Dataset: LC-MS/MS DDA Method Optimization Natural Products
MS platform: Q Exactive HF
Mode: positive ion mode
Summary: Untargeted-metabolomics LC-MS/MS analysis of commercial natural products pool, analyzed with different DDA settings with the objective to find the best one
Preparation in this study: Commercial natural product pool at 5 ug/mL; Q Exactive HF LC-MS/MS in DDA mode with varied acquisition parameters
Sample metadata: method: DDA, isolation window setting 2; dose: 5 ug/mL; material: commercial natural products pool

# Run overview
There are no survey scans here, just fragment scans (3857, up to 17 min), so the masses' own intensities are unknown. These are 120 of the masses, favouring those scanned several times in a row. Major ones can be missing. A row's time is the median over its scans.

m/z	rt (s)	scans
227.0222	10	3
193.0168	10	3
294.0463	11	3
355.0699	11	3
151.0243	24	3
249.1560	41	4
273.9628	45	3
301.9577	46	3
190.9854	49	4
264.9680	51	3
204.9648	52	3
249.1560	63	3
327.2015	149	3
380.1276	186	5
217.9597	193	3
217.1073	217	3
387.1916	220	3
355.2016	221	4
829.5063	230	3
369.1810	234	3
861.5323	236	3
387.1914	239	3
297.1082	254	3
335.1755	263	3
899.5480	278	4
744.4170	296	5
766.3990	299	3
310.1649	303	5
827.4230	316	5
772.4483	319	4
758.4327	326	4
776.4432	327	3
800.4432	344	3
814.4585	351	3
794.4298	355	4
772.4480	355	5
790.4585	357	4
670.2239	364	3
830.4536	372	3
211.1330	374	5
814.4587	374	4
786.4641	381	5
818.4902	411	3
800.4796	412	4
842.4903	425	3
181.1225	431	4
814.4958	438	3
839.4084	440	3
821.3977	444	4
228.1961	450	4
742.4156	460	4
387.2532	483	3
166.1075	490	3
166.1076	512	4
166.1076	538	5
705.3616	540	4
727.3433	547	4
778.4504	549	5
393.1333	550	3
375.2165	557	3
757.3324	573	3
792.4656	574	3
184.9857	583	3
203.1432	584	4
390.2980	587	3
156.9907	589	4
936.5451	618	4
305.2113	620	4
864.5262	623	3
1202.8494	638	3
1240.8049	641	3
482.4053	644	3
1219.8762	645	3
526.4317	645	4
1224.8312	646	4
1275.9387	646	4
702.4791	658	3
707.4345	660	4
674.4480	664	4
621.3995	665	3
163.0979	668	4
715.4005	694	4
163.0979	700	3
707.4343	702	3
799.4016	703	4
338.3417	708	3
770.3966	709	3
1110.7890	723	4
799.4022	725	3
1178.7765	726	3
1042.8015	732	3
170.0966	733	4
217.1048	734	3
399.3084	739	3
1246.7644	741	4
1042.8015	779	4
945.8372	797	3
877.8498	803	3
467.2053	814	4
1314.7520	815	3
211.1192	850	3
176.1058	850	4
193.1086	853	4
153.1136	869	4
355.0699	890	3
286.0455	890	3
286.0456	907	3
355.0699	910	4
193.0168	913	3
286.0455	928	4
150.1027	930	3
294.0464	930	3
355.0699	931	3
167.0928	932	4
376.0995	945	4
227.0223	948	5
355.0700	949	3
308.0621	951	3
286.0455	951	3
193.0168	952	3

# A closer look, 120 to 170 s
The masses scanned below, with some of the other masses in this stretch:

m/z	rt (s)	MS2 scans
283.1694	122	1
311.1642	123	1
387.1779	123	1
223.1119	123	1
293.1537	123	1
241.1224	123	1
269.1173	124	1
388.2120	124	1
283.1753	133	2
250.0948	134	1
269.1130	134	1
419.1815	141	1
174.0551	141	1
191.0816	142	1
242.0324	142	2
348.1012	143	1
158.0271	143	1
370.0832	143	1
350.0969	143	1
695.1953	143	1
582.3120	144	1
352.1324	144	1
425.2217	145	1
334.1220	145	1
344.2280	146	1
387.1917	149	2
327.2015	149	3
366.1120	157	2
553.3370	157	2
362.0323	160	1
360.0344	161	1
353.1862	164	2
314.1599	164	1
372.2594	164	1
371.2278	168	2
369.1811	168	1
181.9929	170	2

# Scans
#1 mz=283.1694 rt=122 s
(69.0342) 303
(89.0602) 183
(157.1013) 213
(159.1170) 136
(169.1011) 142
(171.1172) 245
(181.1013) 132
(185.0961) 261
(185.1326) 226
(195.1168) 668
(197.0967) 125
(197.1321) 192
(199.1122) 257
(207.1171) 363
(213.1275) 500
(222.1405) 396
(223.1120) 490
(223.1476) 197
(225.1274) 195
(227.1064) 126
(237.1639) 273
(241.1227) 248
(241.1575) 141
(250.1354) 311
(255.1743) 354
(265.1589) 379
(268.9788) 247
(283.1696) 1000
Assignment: Composition C19H23O2+; not identified further.
Peak formulas, by exact mass:
  69.0342 = C4H5O+
  157.1013 = C12H13+
  159.1170 = C12H15+
  169.1011 = C13H13+
  171.1172 = C13H15+
  181.1013 = C14H13+
  185.0961 = C13H13O+ (C6H10O lost)
  185.1326 = C14H17+ (C5H6O2 lost)
  195.1168 = C15H15+ (C4H8O2 lost)
  197.0967 = C14H13O+ (C5H10O lost)
  197.1321 = C15H17+ (C4H6O2 lost)
  199.1122 = C14H15O+ (C5H8O lost)
  207.1171 = C16H15+ (C3H8O2 lost)
  213.1275 = C15H17O+ (C4H6O lost)
  222.1405 = C17H18+•
  223.1120 = C16H15O+ (C3H8O lost)
  223.1476 = C17H19+ (C2H4O2 lost)
  225.1274 = C16H17O+ (C3H6O lost)
  227.1064 = C15H15O2+ (C4H8 lost)
  237.1639 = C18H21+ (CH2O2 lost)
  241.1227 = C16H17O2+ (C3H6 lost)
  250.1354 = C18H18O+•
  255.1743 = C18H23O+ (CO lost)
  265.1589 = C19H21O+ (H2O lost)
  283.1696 = precursor

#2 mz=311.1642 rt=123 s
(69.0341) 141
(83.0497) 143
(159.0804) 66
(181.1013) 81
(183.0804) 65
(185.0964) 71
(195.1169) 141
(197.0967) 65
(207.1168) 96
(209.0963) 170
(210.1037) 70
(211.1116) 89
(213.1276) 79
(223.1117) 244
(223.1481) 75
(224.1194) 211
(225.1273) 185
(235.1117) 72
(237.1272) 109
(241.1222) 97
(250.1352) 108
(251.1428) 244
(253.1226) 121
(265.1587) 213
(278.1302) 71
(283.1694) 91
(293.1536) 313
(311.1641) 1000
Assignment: Composition C20H23O3+; not identified further.
Peak formulas, by exact mass:
  69.0341 = C4H5O+
  83.0497 = C5H7O+
  159.0804 = C11H11O+
  181.1013 = C14H13+
  183.0804 = C13H11O+
  185.0964 = C13H13O+
  195.1169 = C15H15+
  197.0967 = C14H13O+
  207.1168 = C16H15+
  209.0963 = C15H13O+
  210.1037 = C15H14O+•
  211.1116 = C15H15O+
  213.1276 = C15H17O+ (C5H6O2 lost)
  223.1117 = C16H15O+ (C4H8O2 lost)
  223.1481 = C17H19+ (C3H4O3 lost)
  224.1194 = C16H16O+•
  225.1273 = C16H17O+ (C4H6O2 lost)
  235.1117 = C17H15O+ (C3H8O2 lost)
  237.1272 = C17H17O+ (C3H6O2 lost)
  241.1222 = C16H17O2+ (C4H6O lost)
  250.1352 = C18H18O+•
  251.1428 = C18H19O+ (C2H4O2 lost)
  253.1226 = C17H17O2+ (C3H6O lost)
  265.1587 = C19H21O+ (CH2O2 lost)
  278.1302 = C19H18O2+•
  283.1694 = C19H23O2+ (CO lost)
  293.1536 = C20H21O2+ (H2O lost)
  311.1641 = precursor

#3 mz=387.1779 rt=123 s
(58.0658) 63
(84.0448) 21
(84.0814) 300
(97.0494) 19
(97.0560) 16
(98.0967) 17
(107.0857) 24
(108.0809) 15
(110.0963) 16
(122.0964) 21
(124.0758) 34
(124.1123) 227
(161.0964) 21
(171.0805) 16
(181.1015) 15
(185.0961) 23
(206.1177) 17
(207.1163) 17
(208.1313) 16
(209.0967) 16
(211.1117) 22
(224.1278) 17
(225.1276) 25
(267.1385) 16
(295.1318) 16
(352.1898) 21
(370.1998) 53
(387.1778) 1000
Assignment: Small ions: 124.1123 C8H14N+, 124.0758 C7H10NO+, 122.0964 C8H12N+, 110.0963 C7H12N+, 108.0809 C7H10N+, 107.0857 C8H11+, 98.0967 C6H12N+, 84.0814 C5H10N+, 84.0448 C4H6NO+. Possible markers: 84.0814 (lysine or pipecolate immonium). No confident formula. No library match.

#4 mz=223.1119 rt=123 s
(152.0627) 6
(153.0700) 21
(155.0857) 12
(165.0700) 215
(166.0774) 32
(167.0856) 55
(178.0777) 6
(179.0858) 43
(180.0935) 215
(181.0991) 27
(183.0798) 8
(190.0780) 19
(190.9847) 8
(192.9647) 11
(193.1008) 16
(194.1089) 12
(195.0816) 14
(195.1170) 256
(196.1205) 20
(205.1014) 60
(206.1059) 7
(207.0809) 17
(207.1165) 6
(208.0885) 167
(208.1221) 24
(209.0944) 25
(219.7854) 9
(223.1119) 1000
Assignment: Composition C16H15O+; not identified further.
Peak formulas, by exact mass:
  153.0700 = C12H9+ (C4H6O lost)
  155.0857 = C12H11+ (C4H4O lost)
  165.0700 = C13H9+ (C3H6O lost)
  166.0774 = C13H10+•
  167.0856 = C13H11+ (C3H4O lost)
  179.0858 = C14H11+ (C2H4O lost)
  180.0935 = C14H12+•
  193.1008 = C15H13+ (CH2O lost)
  195.0816 = C14H11O+ (C2H4 lost)
  195.1170 = C15H15+ (CO lost)
  205.1014 = C16H13+ (H2O lost)
  207.0809 = C15H11O+ (CH4 lost)
  208.0885 = C15H12O+•
  223.1119 = precursor

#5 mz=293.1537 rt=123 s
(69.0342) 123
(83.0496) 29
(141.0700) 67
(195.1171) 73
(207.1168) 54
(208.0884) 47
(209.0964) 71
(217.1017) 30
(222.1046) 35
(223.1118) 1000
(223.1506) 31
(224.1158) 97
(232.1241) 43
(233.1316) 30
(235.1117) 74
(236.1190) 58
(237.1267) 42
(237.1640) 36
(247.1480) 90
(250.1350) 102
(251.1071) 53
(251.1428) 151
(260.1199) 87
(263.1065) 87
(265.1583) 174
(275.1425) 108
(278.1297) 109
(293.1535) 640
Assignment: Composition C20H21O2+; not identified further.
Peak formulas, by exact mass:
  69.0342 = C4H5O+
  141.0700 = C11H9+
  195.1171 = C15H15+ (C5H6O2 lost)
  207.1168 = C16H15+ (C4H6O2 lost)
  209.0964 = C15H13O+ (C5H8O lost)
  223.1118 = C16H15O+ (C4H6O lost)
  235.1117 = C17H15O+ (C3H6O lost)
  247.1480 = C19H19+ (CH2O2 lost)
  250.1350 = C18H18O+•
  251.1071 = C17H15O2+ (C3H6 lost)
  251.1428 = C18H19O+ (C2H2O lost)
  263.1065 = C18H15O2+ (C2H6 lost)
  265.1583 = C19H21O+ (CO lost)
  278.1297 = C19H18O2+•
  293.1535 = precursor

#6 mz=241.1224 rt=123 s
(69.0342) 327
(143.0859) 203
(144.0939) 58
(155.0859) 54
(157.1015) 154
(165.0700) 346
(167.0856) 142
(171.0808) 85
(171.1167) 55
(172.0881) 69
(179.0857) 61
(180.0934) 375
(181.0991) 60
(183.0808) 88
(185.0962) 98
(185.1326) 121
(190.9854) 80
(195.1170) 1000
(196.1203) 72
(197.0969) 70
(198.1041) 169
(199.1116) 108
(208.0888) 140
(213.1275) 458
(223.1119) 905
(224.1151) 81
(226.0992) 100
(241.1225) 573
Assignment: Composition C16H17O2+; not identified further.
Peak formulas, by exact mass:
  69.0342 = C4H5O+
  143.0859 = C11H11+ (C5H6O2 lost)
  155.0859 = C12H11+ (C4H6O2 lost)
  157.1015 = C12H13+ (C4H4O2 lost)
  165.0700 = C13H9+ (C3H8O2 lost)
  167.0856 = C13H11+ (C3H6O2 lost)
  171.0808 = C12H11O+ (C4H6O lost)
  171.1167 = C13H15+ (C3H2O2 lost)
  179.0857 = C14H11+ (C2H6O2 lost)
  180.0934 = C14H12+•
  183.0808 = C13H11O+ (C3H6O lost)
  185.0962 = C13H13O+ (C3H4O lost)
  185.1326 = C14H17+ (C2O2 lost)
  195.1170 = C15H15+ (CH2O2 lost)
  197.0969 = C14H13O+ (C2H4O lost)
  198.1041 = C14H14O+•
  199.1116 = C14H15O+ (C2H2O lost)
  208.0888 = C15H12O+•
  213.1275 = C15H17O+ (CO lost)
  223.1119 = C16H15O+ (H2O lost)
  226.0992 = C15H14O2+•
  241.1225 = precursor

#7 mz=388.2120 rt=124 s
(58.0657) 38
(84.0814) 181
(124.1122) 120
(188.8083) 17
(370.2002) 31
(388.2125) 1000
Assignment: Tentative composition C22H30NO5+.
Peak formulas, by exact mass:
  58.0657 = C3H8N+
  84.0814 = C5H10N+
  124.1122 = C8H14N+
  388.2125 = precursor

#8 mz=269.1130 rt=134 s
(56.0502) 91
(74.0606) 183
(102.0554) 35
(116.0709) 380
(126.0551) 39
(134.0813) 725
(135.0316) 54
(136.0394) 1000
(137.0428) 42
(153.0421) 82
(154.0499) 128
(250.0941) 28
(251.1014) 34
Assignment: C12H17N2O5+; most likely C12H16N2O5 as [M+H]+. No structure assigned. Class: Carboxylic acids and derivatives.
Candidates for C12H16N2O5 [M+H]+, with the chance of each:
  COC(=O)C(NC(=O)c1cccc(N)c1O)C(C)O (in silico), p=0.20
  other, p=0.80
Peak formulas, by exact mass:
  56.0502 = C3H6N+
  74.0606 = C3H8NO+
  116.0709 = C5H10NO2+
  134.0813 = C5H12NO3+
  136.0394 = C7H6NO2+
  154.0499 = C7H8NO3+

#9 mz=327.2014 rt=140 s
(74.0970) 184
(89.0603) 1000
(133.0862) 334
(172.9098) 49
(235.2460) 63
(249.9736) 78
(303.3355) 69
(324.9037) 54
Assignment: [M+H]+ of C14H30O8; best candidate, uncertain: heptaethylene glycol, OCCOCCOCCOCCOCCOCCOCCO.
Candidates for C14H30O8 [M+H]+, with the chance of each:
  heptaethylene glycol, OCCOCCOCCOCCOCCOCCOCCO, p=0.66
  other, p=0.34
Peak formulas, by exact mass:
  89.0603 = C4H9O2+
  133.0862 = C6H13O3+

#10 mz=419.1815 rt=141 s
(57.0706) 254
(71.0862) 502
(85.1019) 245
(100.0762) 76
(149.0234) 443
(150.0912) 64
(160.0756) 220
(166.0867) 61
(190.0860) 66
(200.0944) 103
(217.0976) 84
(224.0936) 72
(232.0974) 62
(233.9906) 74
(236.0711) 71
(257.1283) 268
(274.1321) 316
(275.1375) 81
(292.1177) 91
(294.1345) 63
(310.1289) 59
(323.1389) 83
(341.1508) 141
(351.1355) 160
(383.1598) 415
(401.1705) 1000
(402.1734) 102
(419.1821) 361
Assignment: Composition C21H27N2O7+; not identified further.
Peak formulas, by exact mass:
  57.0706 = C4H9+
  71.0862 = C5H11+
  85.1019 = C6H13+
  100.0762 = C5H10NO+
  149.0234 = C8H5O3+
  150.0912 = C9H12NO+
  160.0756 = C10H10NO+
  166.0867 = C9H12NO2+
  190.0860 = C11H12NO2+
  200.0944 = C12H12N2O+•
  217.0976 = C12H13N2O2+
  232.0974 = C13H14NO3+
  257.1283 = C15H17N2O2+
  274.1321 = C15H18N2O3+•
  292.1177 = C15H18NO5+
  294.1345 = C15H20NO5+
  310.1289 = C15H20NO6+
  323.1389 = C19H19N2O3+
  341.1508 = C19H21N2O4+ (C2H6O3 lost)
  351.1355 = C20H19N2O4+
  383.1598 = C21H23N2O5+ (2 H2O lost)
  401.1705 = C21H25N2O6+ (H2O lost)
  419.1821 = precursor

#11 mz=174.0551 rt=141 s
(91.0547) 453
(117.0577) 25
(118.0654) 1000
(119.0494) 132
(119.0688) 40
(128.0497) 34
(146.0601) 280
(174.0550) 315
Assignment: Composition C10H8NO2+; not identified further.
Peak formulas, by exact mass:
  91.0547 = C7H7+ (C3HNO2 lost)
  118.0654 = C8H8N+ (C2O2 lost)
  119.0494 = C8H7O+ (C2HNO lost)
  146.0601 = C9H8NO+ (CO lost)
  174.0550 = precursor

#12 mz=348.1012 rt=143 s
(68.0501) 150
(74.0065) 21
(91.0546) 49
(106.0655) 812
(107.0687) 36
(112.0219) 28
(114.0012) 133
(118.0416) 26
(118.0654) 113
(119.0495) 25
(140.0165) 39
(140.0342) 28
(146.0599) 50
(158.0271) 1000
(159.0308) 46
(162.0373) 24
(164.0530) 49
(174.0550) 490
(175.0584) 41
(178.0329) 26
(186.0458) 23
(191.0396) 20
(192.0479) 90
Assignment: C16H18N3O4S+; most likely C16H17N3O4S as [M+H]+. No structure assigned. Class: Lactams.
Peak formulas, by exact mass:
  68.0501 = C4H6N+
  91.0546 = C7H7+
  106.0655 = C7H8N+
  114.0012 = C4H4NOS+
  118.0654 = C8H8N+
  146.0599 = C9H8NO+
  158.0271 = C6H8NO2S+
  164.0530 = C9H10NS+
  174.0550 = C10H8NO2+
  192.0479 = C10H10NOS+

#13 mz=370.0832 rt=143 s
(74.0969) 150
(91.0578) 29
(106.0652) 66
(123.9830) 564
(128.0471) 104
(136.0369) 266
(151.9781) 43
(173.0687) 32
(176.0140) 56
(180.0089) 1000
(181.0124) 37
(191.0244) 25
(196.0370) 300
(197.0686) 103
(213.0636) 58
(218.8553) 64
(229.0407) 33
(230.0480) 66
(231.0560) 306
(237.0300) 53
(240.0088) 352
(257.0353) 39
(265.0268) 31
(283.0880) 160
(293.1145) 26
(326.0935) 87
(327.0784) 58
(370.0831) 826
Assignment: Appears at about the same time as scan 12, and the two masses fit one molecule, C16H17N3O4S, as [M+H]+ there and [M+Na]+ here. So this ion is probably C16H17N3NaO4S+.
Peak formulas, by exact mass:
  74.0969 = C4H12N+
  106.0652 = C7H8N+
  123.9830 = C3H3NNaOS+
  128.0471 = C7H7NNa+
  136.0369 = C5H7NNaO2+
  151.9781 = C4H3NNaO2S+
  196.0370 = C10H7NNaO2+
  197.0686 = C10H10N2NaO+
  213.0636 = C10H10N2NaO2+
  230.0480 = C9H12NO4S+
  240.0088 = C11H7NNaO2S+
  283.0880 = C14H16N2NaOS+ (C2HNO3 lost)
  326.0935 = C15H17N3NaO2S+ (CO2 lost)
  327.0784 = C15H16N2NaO3S+ (HNCO lost)
  370.0831 = precursor

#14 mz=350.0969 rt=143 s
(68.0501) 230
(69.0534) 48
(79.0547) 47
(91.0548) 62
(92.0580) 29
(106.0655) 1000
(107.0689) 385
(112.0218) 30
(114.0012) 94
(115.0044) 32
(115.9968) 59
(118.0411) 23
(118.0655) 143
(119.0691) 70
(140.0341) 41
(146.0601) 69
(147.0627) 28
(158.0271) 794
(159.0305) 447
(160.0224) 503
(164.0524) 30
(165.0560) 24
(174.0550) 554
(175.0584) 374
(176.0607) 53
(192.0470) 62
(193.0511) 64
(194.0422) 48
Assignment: C16H17FN3O3S+; most likely C16H16FN3O3S as [M+H]+. No structure assigned.
Peak formulas, by exact mass:
  68.0501 = C4H6N+
  115.9968 = C4H3FNS+
  140.0341 = C6H6NO3+
  146.0601 = C9H8NO+
  158.0271 = C6H8NO2S+
  174.0550 = C10H8NO2+

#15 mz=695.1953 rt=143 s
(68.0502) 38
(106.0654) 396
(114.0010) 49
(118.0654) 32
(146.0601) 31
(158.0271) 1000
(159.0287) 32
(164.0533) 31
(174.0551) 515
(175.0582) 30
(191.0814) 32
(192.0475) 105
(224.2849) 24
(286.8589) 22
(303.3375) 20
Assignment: Elutes with scan 12, and together they fit one molecule, C16H17N3O4S, as [M+H]+ there and [2M+H]+ here. The ion is then C32H35N6O8S2+.
Peak formulas, by exact mass:
  106.0654 = C7H8N+
  114.0010 = C4H4NOS+
  158.0271 = C6H8NO2S+
  174.0551 = C10H8NO2+
  192.0475 = C10H10NOS+

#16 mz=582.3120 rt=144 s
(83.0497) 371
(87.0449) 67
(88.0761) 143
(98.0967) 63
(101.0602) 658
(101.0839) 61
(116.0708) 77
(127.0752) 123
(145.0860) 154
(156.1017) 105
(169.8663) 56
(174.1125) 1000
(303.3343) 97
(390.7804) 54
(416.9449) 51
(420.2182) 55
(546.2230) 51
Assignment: C26H48NO13+; most likely C26H47NO13 as [M+H]+. No structure assigned.
Peak formulas, by exact mass:
  83.0497 = C5H7O+
  87.0449 = C4H7O2+
  88.0761 = C4H10NO+
  98.0967 = C6H12N+
  101.0602 = C5H9O2+
  116.0708 = C5H10NO2+
  127.0752 = C7H11O2+
  145.0860 = C7H13O3+
  156.1017 = C8H14NO2+
  174.1125 = C8H16NO3+

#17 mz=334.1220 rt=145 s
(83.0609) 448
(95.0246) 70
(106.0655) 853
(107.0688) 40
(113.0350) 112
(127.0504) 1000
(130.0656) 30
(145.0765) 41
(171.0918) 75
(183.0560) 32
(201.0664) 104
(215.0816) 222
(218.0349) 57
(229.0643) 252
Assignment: Ion C16H20N3O3S+; neutral C16H19N3O3S, RDBE 9; structure open.
Peak formulas, by exact mass:
  83.0609 = C4H7N2+
  95.0246 = C4H3N2O+
  106.0655 = C7H8N+
  113.0350 = C4H5N2O2+
  127.0504 = C5H7N2O2+
  145.0765 = C9H9N2+
  171.0918 = C11H11N2+
  201.0664 = C11H9N2O2+
  215.0816 = C12H11N2O2+
  229.0643 = C9H13N2O3S+

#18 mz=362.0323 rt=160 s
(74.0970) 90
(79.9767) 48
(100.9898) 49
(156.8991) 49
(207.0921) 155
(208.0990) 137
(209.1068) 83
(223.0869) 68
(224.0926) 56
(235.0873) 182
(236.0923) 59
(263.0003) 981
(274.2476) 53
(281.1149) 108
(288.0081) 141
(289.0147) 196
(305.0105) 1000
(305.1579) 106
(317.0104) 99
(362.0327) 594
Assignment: Small ions: 74.0970 C4H12N+. No confident formula. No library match.

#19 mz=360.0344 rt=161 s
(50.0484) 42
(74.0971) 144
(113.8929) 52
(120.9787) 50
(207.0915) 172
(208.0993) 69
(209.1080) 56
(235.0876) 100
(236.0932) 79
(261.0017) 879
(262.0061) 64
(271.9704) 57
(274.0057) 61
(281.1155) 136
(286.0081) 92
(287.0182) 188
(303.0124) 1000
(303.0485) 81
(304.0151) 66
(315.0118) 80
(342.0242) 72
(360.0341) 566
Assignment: C16H15BrN3O2+; most likely C16H14BrN3O2 as [M+H]+. No structure assigned.
Peak formulas, by exact mass:
  207.0915 = C14H11N2+
  209.1080 = C14H13N2+
  235.0876 = C15H11N2O+
  261.0017 = C12H10BrN2+ (C4H5NO2 lost)
  271.9704 = C13H7BrNO+ (C3H8N2O lost)
  281.1155 = C16H15N3O2+•
  287.0182 = C14H12BrN2+ (C2H3NO2 lost)
  303.0124 = C14H12BrN2O+ (C2H3NO lost)
  342.0242 = C16H13BrN3O+ (H2O lost)
  360.0341 = precursor

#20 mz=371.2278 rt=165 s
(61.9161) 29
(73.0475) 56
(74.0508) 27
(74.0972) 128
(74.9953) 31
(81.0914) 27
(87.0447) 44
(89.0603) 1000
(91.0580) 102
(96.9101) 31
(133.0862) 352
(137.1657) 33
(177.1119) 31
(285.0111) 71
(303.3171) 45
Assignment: Likely Octaethylene glycol, OCCOCCOCCOCCOCCOCCOCCOCCO (C16H34O9, [M+H]+).
Candidates for C16H34O9 [M+H]+, with the chance of each:
  Octaethylene glycol, OCCOCCOCCOCCOCCOCCOCCOCCO, p=0.75
  other, p=0.25
Peak formulas, by exact mass:
  87.0447 = C4H7O2+
  89.0603 = C4H9O2+
  133.0862 = C6H13O3+

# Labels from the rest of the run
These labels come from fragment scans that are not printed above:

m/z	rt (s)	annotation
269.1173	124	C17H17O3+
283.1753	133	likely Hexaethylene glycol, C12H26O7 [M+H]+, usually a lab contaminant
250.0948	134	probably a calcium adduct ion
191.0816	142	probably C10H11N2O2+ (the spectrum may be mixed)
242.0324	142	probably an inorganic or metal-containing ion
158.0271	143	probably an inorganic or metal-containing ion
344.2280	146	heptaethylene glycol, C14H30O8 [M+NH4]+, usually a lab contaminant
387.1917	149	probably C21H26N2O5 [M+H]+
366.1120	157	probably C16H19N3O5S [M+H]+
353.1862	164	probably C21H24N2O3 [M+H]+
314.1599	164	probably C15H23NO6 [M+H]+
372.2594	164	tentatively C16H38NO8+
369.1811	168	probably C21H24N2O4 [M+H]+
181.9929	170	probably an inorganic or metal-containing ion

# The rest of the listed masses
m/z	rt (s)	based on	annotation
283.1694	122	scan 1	C19H23O2+
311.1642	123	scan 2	C20H23O3+
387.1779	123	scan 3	no label
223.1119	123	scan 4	C16H15O+
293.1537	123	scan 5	C20H21O2+
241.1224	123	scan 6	C16H17O2+
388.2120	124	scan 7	tentatively C22H30NO5+
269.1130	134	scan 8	probably C12H16N2O5 [M+H]+
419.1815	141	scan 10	C21H27N2O7+
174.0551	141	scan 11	C10H8NO2+
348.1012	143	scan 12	probably C16H17N3O4S [M+H]+
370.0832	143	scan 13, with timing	probably [M+Na]+ of the molecule that gives 348.1012 (C16H17N3O4S)
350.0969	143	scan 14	probably C16H16FN3O3S [M+H]+
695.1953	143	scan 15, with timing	probably [2M+H]+ of the molecule that gives 348.1012 (C16H17N3O4S)
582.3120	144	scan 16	probably C26H47NO13 [M+H]+
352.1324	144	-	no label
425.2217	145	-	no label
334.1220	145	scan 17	C16H20N3O3S+
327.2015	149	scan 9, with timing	probably [M+H]+ of the molecule that gives 344.2280 (heptaethylene glycol), usually a lab contaminant
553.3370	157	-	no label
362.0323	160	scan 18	no label
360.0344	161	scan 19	probably C16H14BrN3O2 [M+H]+
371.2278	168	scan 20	likely Octaethylene glycol, C16H34O9 [M+H]+, usually a lab contaminant

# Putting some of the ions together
- At 143 s, 3 masses probably come from one molecule, C16H17N3O4S: 348.1012 [M+H]+, 370.0832 [M+Na]+ and 695.1953 [2M+H]+.
- At 146 s, 2 masses probably come from one molecule, heptaethylene glycol (C14H30O8), usually a lab contaminant: 344.2280 [M+NH4]+ and 327.2015 [M+H]+.